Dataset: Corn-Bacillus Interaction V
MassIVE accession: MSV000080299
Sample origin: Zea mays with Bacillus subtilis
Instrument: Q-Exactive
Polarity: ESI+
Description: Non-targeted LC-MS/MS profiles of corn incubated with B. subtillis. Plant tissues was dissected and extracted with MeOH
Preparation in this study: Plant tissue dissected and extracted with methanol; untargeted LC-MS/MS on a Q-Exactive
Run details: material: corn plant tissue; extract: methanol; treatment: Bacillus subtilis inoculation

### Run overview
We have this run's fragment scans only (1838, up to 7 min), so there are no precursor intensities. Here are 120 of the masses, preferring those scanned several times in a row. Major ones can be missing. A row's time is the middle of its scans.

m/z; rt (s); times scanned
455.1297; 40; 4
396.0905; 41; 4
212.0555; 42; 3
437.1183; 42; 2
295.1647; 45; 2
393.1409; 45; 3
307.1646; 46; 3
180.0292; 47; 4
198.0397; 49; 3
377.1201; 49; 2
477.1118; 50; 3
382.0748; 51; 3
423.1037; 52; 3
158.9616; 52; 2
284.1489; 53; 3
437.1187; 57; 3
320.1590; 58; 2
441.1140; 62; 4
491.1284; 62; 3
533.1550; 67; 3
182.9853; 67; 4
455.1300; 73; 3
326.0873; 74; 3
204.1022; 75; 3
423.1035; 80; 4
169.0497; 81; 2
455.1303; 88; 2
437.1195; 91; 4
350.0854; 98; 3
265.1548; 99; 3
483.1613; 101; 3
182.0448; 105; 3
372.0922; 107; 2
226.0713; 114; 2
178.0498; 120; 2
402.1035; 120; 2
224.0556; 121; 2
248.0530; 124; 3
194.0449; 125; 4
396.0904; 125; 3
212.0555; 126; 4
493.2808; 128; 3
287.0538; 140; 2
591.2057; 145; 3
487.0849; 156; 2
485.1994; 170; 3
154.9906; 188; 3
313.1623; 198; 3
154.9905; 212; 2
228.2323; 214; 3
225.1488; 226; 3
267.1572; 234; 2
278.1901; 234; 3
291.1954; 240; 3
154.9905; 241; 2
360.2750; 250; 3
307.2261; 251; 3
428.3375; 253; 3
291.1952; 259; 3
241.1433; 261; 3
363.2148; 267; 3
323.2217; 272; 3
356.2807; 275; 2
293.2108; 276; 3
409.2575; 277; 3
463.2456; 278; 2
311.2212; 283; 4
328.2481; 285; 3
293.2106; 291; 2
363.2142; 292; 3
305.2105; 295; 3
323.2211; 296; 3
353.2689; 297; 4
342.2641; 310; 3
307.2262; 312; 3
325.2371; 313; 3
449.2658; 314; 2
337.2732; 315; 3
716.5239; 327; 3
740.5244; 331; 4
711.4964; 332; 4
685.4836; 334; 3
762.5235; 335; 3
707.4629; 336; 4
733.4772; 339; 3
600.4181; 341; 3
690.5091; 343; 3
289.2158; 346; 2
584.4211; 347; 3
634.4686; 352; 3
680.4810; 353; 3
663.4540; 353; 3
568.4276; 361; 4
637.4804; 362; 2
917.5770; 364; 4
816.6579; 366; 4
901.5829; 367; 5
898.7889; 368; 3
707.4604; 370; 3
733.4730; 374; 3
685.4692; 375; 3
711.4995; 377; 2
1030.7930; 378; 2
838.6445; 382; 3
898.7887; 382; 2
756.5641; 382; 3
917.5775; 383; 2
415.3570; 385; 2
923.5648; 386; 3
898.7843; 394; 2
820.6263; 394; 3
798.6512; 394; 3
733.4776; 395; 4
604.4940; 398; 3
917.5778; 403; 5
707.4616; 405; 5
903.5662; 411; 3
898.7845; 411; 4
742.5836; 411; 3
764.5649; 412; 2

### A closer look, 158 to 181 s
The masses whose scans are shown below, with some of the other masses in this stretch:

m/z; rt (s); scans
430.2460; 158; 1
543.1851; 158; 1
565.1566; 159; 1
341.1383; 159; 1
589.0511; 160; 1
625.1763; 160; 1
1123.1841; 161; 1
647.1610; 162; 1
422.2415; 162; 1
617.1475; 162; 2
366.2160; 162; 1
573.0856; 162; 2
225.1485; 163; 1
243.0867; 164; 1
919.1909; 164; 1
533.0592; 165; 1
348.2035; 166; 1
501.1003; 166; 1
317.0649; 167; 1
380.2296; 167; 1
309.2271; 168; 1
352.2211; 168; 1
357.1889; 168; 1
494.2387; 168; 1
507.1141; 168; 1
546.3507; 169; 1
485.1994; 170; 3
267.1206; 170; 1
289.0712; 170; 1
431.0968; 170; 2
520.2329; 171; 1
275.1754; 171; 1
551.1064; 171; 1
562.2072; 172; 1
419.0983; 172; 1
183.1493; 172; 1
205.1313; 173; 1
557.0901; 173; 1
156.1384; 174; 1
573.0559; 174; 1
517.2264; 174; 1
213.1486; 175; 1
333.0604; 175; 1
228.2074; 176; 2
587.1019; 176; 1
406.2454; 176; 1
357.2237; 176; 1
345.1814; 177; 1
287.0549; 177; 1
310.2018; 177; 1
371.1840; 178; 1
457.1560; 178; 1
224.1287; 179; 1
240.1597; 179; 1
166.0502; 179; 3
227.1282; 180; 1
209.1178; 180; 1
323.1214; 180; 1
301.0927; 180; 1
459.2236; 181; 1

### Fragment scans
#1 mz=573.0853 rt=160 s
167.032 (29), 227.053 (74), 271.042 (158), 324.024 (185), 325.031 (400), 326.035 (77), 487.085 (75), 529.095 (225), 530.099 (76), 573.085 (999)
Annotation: Formula C24H22O15, ion [M+Na]+. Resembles Quercetin 3-O-malonylglucoside (O=C(O)CC(=O)OCC1OC(Oc2c(-c3ccc(O)c(O)c3)oc3cc(O)cc(O)c3c2=O)C(O)C(O)C1O) but not peak for peak; possibly an isomer. Compound class: Flavonoids.
Fragment ions: 167.032 C6H8NaO4+; 227.053 C8H12NaO6+; 271.042 C9H12NaO8+; 324.024 C15H9NaO7+•; 325.031 C15H10NaO7+; 487.085 C21H20NaO12+ (C3H2O3 lost); 529.095 C23H22NaO13+ (CO2 lost); 573.085 precursor

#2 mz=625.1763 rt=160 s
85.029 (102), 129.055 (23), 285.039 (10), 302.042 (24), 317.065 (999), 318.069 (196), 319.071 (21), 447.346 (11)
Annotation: Neutral formula C28H32O16 ([M+H]+); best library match isorhamnetin-3-O-rutinoside, SMILES COc1cc(-c2oc3cc(O)cc(O)c3c(=O)c2OC2OC(COC3OC(C)C(O)C(O)C3O)C(O)C(O)C2O)ccc1O. Ambiguous: Isorhamnetin 3-O-neohesperidoside (COc1cc(-c2oc3cc(O)cc(O)c3c(=O)c2OC2OC(CO)C(O)C(O)C2OC2OC(C)C(O)C(O)C2O)ccc1O) fits too.
Fragment ions: 85.029 C4H5O2+; 129.055 C6H9O3+; 317.065 C16H13O7+

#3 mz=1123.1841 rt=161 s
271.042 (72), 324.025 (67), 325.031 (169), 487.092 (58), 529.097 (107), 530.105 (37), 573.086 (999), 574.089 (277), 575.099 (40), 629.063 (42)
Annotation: Appears at about the same time as scan 1, and together they fit one molecule, C24H22O15, as [M+Na]+ there and [2M+Na]+ here. That would make the ion C48H44NaO30+.

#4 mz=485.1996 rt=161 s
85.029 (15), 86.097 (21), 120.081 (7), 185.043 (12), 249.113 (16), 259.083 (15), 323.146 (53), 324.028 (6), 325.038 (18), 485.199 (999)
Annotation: Precursor loses C6H10O5 to 323.146. Small ions: 120.081 C8H10N+, 86.097 C5H12N+, 85.029 C4H5O2+. Possible markers: 86.097 (leucine or isoleucine immonium). Formula: undetermined. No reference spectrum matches.

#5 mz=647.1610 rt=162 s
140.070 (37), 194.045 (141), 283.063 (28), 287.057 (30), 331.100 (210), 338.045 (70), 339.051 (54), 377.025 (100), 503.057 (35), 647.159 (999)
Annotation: Appears at about the same time as scan 2, and together they fit one molecule, C28H32O16, as [M+H]+ there and [M+Na]+ here. [M+Na]+ of C28H32O16; probably isorhamnetin-3-O-rutinoside, COc1cc(-c2oc3cc(O)cc(O)c3c(=O)c2OC2OC(COC3OC(C)C(O)C(O)C3O)C(O)C(O)C2O)ccc1O or a near isomer. (p = 0.88). Likely class: Flavonoids.
Fragment ions: 283.063 C7H16NaO10+; 287.057 C15H11O6+; 331.100 C12H20NaO9+; 339.051 C18H11O7+; 377.025 C18H10NaO8+; 647.159 precursor
Candidates for C28H32O16 [M+Na]+, with the chance of each: isorhamnetin-3-O-rutinoside, COc1cc(-c2oc3cc(O)cc(O)c3c(=O)c2OC2OC(COC3OC(C)C(O)C(O)C3O)C(O)C(O)C2O)ccc1O (0.35); Isorhamnetin 3-O-neohesperidoside, COc1cc(-c2oc3cc(O)cc(O)c3c(=O)c2OC2OC(CO)C(O)C(O)C2OC2OC(C)C(O)C(O)C2O)ccc1O (0.07); 7-O-Methylrutin, COc1cc(O)c2c(=O)c(OC3OC(COC4OC(C)C(O)C(O)C4O)C(O)C(O)C3O)c(-c3ccc(O)c(O)c3)oc2c1 (0.06); Azaleatin 3-rutinoside, COc1cc(O)cc2oc(-c3ccc(O)c(O)c3)c(OC3OC(COC4OC(C)C(O)C(O)C4O)C(O)C(O)C3O)c(=O)c12 (0.04); none of these (0.48)

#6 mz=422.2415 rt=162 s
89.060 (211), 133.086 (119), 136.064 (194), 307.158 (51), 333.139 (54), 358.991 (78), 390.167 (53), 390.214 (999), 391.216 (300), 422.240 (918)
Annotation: Precursor loses CH4O to 390.214. Small ions: 133.086 C6H13O3+, 89.060 C4H9O2+. Possible markers: 89.060 (polyethylene glycol unit). Formula: undetermined. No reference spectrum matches.

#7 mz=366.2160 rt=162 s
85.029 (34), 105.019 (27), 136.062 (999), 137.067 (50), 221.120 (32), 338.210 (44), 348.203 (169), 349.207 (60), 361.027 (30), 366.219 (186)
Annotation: Best ion formula, uncertain: C17H28N5O4+. (p = 0.72).
Fragment ions: 136.062 C5H6N5+; 348.203 C17H26N5O3+ (H2O lost)

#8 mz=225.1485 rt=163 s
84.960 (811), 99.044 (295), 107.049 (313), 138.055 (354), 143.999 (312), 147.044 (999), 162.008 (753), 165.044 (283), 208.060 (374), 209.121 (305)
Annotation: Best ion formula, uncertain: C13H21O3+. Much of the strong signal is not assigned to this ion.

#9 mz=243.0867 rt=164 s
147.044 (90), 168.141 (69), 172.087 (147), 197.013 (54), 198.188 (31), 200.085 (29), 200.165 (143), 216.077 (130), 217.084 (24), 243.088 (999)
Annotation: [M+H]+ of C12H10N4O2; probably lumichrome, Cc1cc2nc3[nH]c(=O)[nH]c(=O)c3nc2cc1C or a near isomer. (p = 0.86).
Fragment ions: 147.044 C9H7O2+ (C3H4N4 lost); 172.087 C10H10N3+ (C2HNO2 lost); 216.077 C11H10N3O2+ (HCN lost); 217.084 C11H11N3O2+•; 243.088 precursor
Candidates for C12H10N4O2 [M+H]+, with the chance of each: lumichrome, Cc1cc2nc3[nH]c(=O)[nH]c(=O)c3nc2cc1C (0.25); none of these (0.75)

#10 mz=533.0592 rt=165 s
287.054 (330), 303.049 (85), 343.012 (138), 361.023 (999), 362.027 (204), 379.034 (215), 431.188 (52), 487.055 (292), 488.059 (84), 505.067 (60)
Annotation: Precursor loses CH2O2 to 487.055. Formula: undetermined. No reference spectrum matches.

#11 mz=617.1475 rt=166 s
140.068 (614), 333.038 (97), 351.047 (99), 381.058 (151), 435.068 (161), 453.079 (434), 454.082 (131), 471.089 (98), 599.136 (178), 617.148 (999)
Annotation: Ion formula C27H30NaO15+; adduct and structure open. (p = 0.96).
Fragment ions: 351.047 C17H12NaO7+; 381.058 C18H14NaO8+; 435.068 C21H16NaO9+; 453.079 C21H18NaO10+; 471.089 C21H20NaO11+; 599.136 C27H28NaO14+ (H2O lost); 617.148 precursor

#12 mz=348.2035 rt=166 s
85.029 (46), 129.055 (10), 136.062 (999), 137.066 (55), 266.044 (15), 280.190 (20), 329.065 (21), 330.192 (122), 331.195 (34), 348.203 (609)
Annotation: Likely formula C17H25N5O3 ([M+H]+, ion C17H26N5O3+). (p = 0.78).
Fragment ions: 85.029 C4H5O2+; 136.062 C5H6N5+; 330.192 C17H24N5O2+ (H2O lost); 348.203 precursor
Candidates for C17H25N5O3 [M+H]+, with the chance of each: O=C(O)CCCCCCCCCCC(=O)Nc1ncnc2nc[nH]c12 (in silico) (0.16); none of these (0.84)

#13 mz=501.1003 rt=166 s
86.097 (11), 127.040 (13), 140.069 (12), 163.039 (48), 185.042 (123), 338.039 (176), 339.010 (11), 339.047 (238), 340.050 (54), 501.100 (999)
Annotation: [M+Na]+ of C22H22O12; a weak lead is Isorhamnetin-3-O-glucoside, COc1cc(-c2oc3cc(O)cc(O)c3c(=O)c2OC2OC(CO)C(O)C(O)C2O)ccc1O or something close to it. (p = 0.62). Likely class: Flavonoids.
Fragment ions: 127.040 C6H7O3+; 163.039 C9H7O3+; 185.042 C6H10NaO5+; 338.039 C16H11NaO7+•; 339.010 C15H8NaO8+; 339.047 C16H12NaO7+; 501.100 precursor

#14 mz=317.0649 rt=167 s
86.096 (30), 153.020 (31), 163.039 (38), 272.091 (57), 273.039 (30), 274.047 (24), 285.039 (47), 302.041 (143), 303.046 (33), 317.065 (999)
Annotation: Precursor loses CH4O to 285.039. Small ions: 86.096 C5H12N+. Possible markers: 86.096 (leucine or isoleucine immonium). Formula: undetermined. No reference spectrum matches.

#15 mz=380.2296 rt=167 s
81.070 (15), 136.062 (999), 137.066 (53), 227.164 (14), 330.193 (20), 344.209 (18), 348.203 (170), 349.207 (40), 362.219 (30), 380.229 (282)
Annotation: Precursor loses CH4O to 348.203. Formula: undetermined. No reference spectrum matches.

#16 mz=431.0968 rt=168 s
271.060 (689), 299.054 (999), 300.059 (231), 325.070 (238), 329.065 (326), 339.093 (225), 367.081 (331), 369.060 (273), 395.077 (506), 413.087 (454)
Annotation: Precursor loses H2O to 413.087, 2 H2O to 395.077, CH2O2 + H2O to 367.081, C5H8O4 to 299.054. Formula: undetermined. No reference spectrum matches.

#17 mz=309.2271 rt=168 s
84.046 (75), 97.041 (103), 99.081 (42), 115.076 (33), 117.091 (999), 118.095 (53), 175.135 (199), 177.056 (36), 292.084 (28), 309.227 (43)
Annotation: [M+H]+ of C15H32O6; a weak lead is PPG (5), CC(O)COC(C)COC(C)COC(C)COC(C)CO or something close to it. (p = 0.52). Likely class: Organooxygen compounds.
Fragment ions: 99.081 C6H11O+; 117.091 C6H13O2+; 309.227 precursor
Candidates for C15H32O6 [M+H]+, with the chance of each: PPG (5), CC(O)COC(C)COC(C)COC(C)COC(C)CO (0.24); OCCCOCCCOCCCOCCCOCCCO (0.09); CC(O)COCC(C)OC(C)COCC(C)OC(C)CO (0.03); none of these (0.64)

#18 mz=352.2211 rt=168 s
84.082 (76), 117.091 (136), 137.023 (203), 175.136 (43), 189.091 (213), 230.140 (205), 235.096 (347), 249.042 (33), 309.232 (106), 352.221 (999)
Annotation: Small ions: 84.082 C5H10N+. Possible markers: 84.082 (lysine or pipecolate immonium). Formula: undetermined. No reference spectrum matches.

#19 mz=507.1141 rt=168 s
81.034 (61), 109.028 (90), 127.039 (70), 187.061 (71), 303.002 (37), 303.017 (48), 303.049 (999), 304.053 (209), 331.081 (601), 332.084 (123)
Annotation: [M+H]+ of C23H22O13. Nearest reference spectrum Quercetin-3-O-glucosyl-6''-acetate, CC(=O)OCC1OC(Oc2c(-c3ccc(O)c(O)c3)oc3cc(O)cc(O)c3c2=O)C(O)C(O)C1O; the fit is partial, so an isomer is as likely. Class: Phenylpropanoids and polyketides > Flavonoids.
Fragment ions: 81.034 C5H5O+; 109.028 C6H5O2+; 127.039 C6H7O3+; 187.061 C8H11O5+; 303.049 C15H11O7+

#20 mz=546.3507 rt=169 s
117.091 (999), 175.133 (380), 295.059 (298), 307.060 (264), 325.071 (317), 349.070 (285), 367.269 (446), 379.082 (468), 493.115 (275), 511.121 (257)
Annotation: Best ion formula, uncertain: C24H52NO12+. Much of the strong signal is not assigned to this ion.

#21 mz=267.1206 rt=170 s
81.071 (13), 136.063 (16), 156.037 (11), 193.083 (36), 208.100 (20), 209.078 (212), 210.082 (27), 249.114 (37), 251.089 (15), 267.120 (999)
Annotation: Likely formula C12H20O5 ([M+Na]+, ion C12H20NaO5+). (p = 0.91).
Fragment ions: 81.071 C6H9+; 193.083 C9H14NaO3+ (C3H6O2 lost); 209.078 C9H14NaO4+ (C3H6O lost); 251.089 C11H16NaO5+ (CH4 lost); 267.120 precursor

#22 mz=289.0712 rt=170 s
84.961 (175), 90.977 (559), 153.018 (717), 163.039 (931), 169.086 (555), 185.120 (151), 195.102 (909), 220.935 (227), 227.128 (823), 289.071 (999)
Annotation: Likely formula C15H12O6 ([M+H]+, ion C15H13O6+).

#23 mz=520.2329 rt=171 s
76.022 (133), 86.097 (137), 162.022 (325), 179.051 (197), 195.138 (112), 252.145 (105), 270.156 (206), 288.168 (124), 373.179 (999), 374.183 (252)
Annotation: Likely formula C22H37N3O9S ([M+H]+, ion C22H38N3O9S+). (p = 0.87).
Fragment ions: 76.022 C2H6NS+; 86.097 C5H12N+; 162.022 C5H8NO3S+; 179.051 C8H9N3S+•; 195.138 C12H19O2+; 252.145 C10H22NO6+; 270.156 C10H24NO7+; 373.179 C17H29N2O5S+

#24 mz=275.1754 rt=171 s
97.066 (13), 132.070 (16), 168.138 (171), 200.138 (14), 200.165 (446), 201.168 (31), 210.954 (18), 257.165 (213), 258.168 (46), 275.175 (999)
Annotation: Ion formula C16H23N2O2+; adduct and structure open.

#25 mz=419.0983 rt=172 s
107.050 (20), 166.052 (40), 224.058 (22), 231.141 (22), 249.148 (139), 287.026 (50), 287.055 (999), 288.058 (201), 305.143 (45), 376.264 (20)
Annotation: Ion formula C20H19O10+; adduct and structure open. (p = 0.93). Likely class: Flavonoids. A better scan would help confirm this.
Fragment ions: 287.055 C15H11O6+

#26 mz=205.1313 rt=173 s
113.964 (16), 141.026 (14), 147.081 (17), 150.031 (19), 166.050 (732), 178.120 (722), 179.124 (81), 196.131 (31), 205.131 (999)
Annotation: Best ion formula, uncertain: C10H18N2NaO+.

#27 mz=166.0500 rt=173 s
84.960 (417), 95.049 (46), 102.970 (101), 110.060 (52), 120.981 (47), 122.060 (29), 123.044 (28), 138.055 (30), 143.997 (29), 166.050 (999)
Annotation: Probably not a sample metabolite as such: calcium adduct ion, CaC2H12N3O3+. (p = 0.59)

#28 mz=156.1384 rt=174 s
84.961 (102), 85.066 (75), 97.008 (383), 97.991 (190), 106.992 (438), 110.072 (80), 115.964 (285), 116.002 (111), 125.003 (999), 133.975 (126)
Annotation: Ion formula C9H18NO+; adduct and structure open. Possibly formed in the source. Much of the strong signal is not assigned to this ion.

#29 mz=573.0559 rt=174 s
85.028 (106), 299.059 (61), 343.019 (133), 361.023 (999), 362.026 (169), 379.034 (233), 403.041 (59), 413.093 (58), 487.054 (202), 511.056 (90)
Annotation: Precursor loses C3H2O3 to 487.054. Small ions: 85.028 C4H5O2+. Formula: undetermined. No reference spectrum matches.

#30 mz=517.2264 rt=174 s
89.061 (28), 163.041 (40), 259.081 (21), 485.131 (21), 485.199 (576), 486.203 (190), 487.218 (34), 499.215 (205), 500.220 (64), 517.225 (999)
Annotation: Likely formula C22H38O12 ([M+Na]+, ion C22H38NaO12+). A better scan would help confirm this. (p = 0.74).
Fragment ions: 89.061 C4H9O2+; 485.199 C21H34NaO11+ (CH4O lost); 487.218 C21H36NaO11+ (CH2O lost); 499.215 C22H36NaO11+ (H2O lost); 517.225 precursor

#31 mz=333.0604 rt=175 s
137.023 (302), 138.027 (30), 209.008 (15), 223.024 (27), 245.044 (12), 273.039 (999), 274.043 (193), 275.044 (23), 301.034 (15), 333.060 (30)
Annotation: Likely formula C16H12O8 ([M+H]+, ion C16H13O8+). (p = 0.93).
Fragment ions: 137.023 C7H5O3+; 273.039 C14H9O6+ (C2H4O2 lost); 333.060 precursor
Candidates for C16H12O8 [M+H]+, with the chance of each: COC(=O)C12Oc3cccc(O)c3C(=O)C1=C(O)OC=C(C)C2=O (0.13); COC1(C(=O)c2ccc(O)c(O)c2)Oc2cc(O)cc(O)c2C1=O (0.04); Xanthepinone, COC(=O)C1(O)C(=O)C(C)=COc2oc3cccc(O)c3c(=O)c21 (0.03); none of these (0.80)

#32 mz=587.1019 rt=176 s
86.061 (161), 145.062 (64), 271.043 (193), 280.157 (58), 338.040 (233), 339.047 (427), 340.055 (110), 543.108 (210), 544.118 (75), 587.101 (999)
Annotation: Likely formula C25H24O15 ([M+Na]+, ion C25H24NaO15+). (p = 0.82).
Fragment ions: 145.062 C8H10NaO+; 271.043 C9H12NaO8+; 338.040 C16H11NaO7+•; 339.047 C16H12NaO7+; 340.055 C16H13NaO7+•; 543.108 C24H24NaO13+ (CO2 lost); 587.101 precursor
Candidates for C25H24O15 [M+Na]+, with the chance of each: Isorhamnetin 3-(6''-malonylglucoside), COc1cc(-c2oc3cc(O)cc(O)c3c(=O)c2OC2OC(COC(=O)CC(=O)O)C(O)C(O)C2O)ccc1O (0.16); COc1ccc(-c2oc3cc(O)cc(O)c3c(=O)c2OC2OC(COC(=O)CC(=O)O)C(O)C(O)C2O)c(O)c1 (in silico) (0.03); none of these (0.81)

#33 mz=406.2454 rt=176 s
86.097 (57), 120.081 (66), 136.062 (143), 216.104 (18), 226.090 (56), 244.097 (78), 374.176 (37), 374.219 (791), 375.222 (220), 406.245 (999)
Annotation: Precursor loses CH4O to 374.219. Small ions: 120.081 C8H10N+, 86.097 C5H12N+. Formula: undetermined. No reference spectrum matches.

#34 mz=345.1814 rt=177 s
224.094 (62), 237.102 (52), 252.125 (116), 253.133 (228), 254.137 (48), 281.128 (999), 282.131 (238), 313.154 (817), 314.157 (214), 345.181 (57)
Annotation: Likely formula C19H24N2O4 ([M+H]+, ion C19H25N2O4+). (p = 0.86).
Fragment ions: 252.125 C16H16N2O+•; 253.133 C16H17N2O+ (C3H8O3 lost); 281.128 C17H17N2O2+; 313.154 C18H21N2O3+ (CH4O lost); 345.181 precursor

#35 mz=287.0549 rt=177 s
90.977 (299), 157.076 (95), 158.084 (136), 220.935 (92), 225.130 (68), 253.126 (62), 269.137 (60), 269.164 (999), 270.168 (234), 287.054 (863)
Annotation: Best ion formula, uncertain: C15H11O6+. A better scan would help confirm this.

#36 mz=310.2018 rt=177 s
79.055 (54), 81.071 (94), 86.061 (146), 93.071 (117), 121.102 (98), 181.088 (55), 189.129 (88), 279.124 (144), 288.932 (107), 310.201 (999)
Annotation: Best ion formula, uncertain: C17H28NO4+.

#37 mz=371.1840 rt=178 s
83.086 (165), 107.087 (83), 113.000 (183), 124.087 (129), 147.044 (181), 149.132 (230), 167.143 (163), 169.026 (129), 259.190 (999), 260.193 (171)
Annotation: Small ions: 149.132 C11H17+, 107.087 C8H11+, 83.086 C6H11+. Formula: undetermined. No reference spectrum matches.

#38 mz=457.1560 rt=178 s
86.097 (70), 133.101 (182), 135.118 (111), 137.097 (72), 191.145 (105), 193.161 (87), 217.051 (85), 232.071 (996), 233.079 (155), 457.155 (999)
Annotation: Best ion formula, uncertain: C21H26N2NaO8+. This ion alone may not settle the call. (p = 0.61).
Fragment ions: 86.097 C5H12N+; 133.101 C10H13+; 217.051 C12H9O4+; 233.079 C11H14NaO4+; 457.155 precursor

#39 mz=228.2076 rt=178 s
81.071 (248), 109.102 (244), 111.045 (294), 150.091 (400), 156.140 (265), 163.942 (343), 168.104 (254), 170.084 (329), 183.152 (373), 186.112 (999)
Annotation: Best ion formula, uncertain: C12H26N3O+. A better scan would help confirm this.

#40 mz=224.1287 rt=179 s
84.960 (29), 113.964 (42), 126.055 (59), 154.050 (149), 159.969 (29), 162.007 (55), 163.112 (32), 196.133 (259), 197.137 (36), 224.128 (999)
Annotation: Best ion formula, uncertain: C12H18NO3+. (p = 0.59).
Fragment ions: 126.055 C6H8NO2+ (C6H10O lost); 154.050 C7H8NO3+ (C5H10 lost); 163.112 C11H15O+ (CH3NO2 lost); 196.133 C11H18NO2+ (CO lost); 224.128 precursor

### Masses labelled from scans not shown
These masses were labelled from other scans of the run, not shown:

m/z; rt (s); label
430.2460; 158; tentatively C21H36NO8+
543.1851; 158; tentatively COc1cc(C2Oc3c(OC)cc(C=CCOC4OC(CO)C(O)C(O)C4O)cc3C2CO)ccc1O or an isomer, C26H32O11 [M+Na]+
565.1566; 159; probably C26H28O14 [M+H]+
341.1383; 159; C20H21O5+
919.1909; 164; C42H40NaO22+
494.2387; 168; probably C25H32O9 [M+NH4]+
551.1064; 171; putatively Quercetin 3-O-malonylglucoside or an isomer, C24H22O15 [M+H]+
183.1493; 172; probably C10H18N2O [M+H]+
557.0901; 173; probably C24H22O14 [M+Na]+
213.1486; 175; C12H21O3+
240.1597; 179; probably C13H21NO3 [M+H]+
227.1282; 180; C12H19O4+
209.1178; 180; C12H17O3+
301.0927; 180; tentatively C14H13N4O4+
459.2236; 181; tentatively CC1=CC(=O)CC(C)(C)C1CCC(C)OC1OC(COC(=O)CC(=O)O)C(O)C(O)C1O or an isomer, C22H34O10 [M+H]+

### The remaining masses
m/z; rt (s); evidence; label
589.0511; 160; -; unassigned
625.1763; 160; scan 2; putatively isorhamnetin-3-O-rutinoside or an isomer, C28H32O16 [M+H]+
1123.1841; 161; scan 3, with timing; probably [2M+Na]+ of the molecule that gives 573.0856 (tentatively Quercetin 3-O-malonylglucoside or an isomer)
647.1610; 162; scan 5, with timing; probably [M+Na]+ of the molecule that gives 625.1763 (putatively isorhamnetin-3-O-rutinoside or an isomer)
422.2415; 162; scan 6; unassigned
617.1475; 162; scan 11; C27H30NaO15+
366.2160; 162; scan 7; tentatively C17H28N5O4+
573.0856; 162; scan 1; tentatively Quercetin 3-O-malonylglucoside or an isomer, C24H22O15 [M+Na]+
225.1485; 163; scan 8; tentatively C13H21O3+ (the spectrum may be mixed)
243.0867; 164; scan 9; likely lumichrome or an isomer, C12H10N4O2 [M+H]+
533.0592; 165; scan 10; unassigned
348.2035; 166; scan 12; probably C17H25N5O3 [M+H]+
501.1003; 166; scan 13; tentatively Isorhamnetin-3-O-glucoside or an isomer, C22H22O12 [M+Na]+
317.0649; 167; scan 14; unassigned
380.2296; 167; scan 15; unassigned
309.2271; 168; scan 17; tentatively PPG (5) or an isomer, C15H32O6 [M+H]+, usually a lab contaminant
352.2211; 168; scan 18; unassigned
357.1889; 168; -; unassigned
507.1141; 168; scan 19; tentatively Quercetin-3-O-glucosyl-6''-acetate or an isomer, C23H22O13 [M+H]+
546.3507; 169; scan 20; tentatively C24H52NO12+ (the spectrum may be mixed)
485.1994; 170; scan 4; unassigned
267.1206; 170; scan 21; probably C12H20O5 [M+Na]+
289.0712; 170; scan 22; probably C15H12O6 [M+H]+
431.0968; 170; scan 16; unassigned
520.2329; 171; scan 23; probably C22H37N3O9S [M+H]+
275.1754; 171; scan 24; probably C16H23N2O2+
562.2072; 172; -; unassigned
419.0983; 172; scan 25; probably C20H19O10+
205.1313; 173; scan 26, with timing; probably [M+Na]+ of the molecule that gives 183.1493 (C10H18N2O)
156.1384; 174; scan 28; probably C9H18NO+ (the spectrum may be mixed)
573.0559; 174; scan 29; unassigned
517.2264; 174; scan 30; probably C22H38O12 [M+Na]+
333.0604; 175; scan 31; probably C16H12O8 [M+H]+
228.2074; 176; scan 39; tentatively C12H26N3O+
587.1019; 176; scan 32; probably C25H24O15 [M+Na]+
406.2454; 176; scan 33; unassigned
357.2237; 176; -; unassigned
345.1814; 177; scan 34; probably C19H24N2O4 [M+H]+
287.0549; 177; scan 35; tentatively C15H11O6+
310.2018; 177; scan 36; tentatively C17H28NO4+
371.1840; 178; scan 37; unassigned
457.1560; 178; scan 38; tentatively C21H26N2NaO8+
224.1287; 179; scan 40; tentatively C12H18NO3+
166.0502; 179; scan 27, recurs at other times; probably a calcium adduct ion (perhaps background, or a peak's tail)
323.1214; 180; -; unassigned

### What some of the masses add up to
- At 160 s, 2 masses probably come from one molecule, putatively isorhamnetin-3-O-rutinoside or an isomer (C28H32O16): 625.1763 [M+H]+ and 647.1610 [M+Na]+.
- At 162 s, 2 masses probably come from one molecule, tentatively Quercetin 3-O-malonylglucoside or an isomer (C24H22O15): 573.0856 [M+Na]+ and 1123.1841 [2M+Na]+.
- At 172 s, 2 masses probably come from one molecule, C10H18N2O: 183.1493 [M+H]+ and 205.1313 [M+Na]+.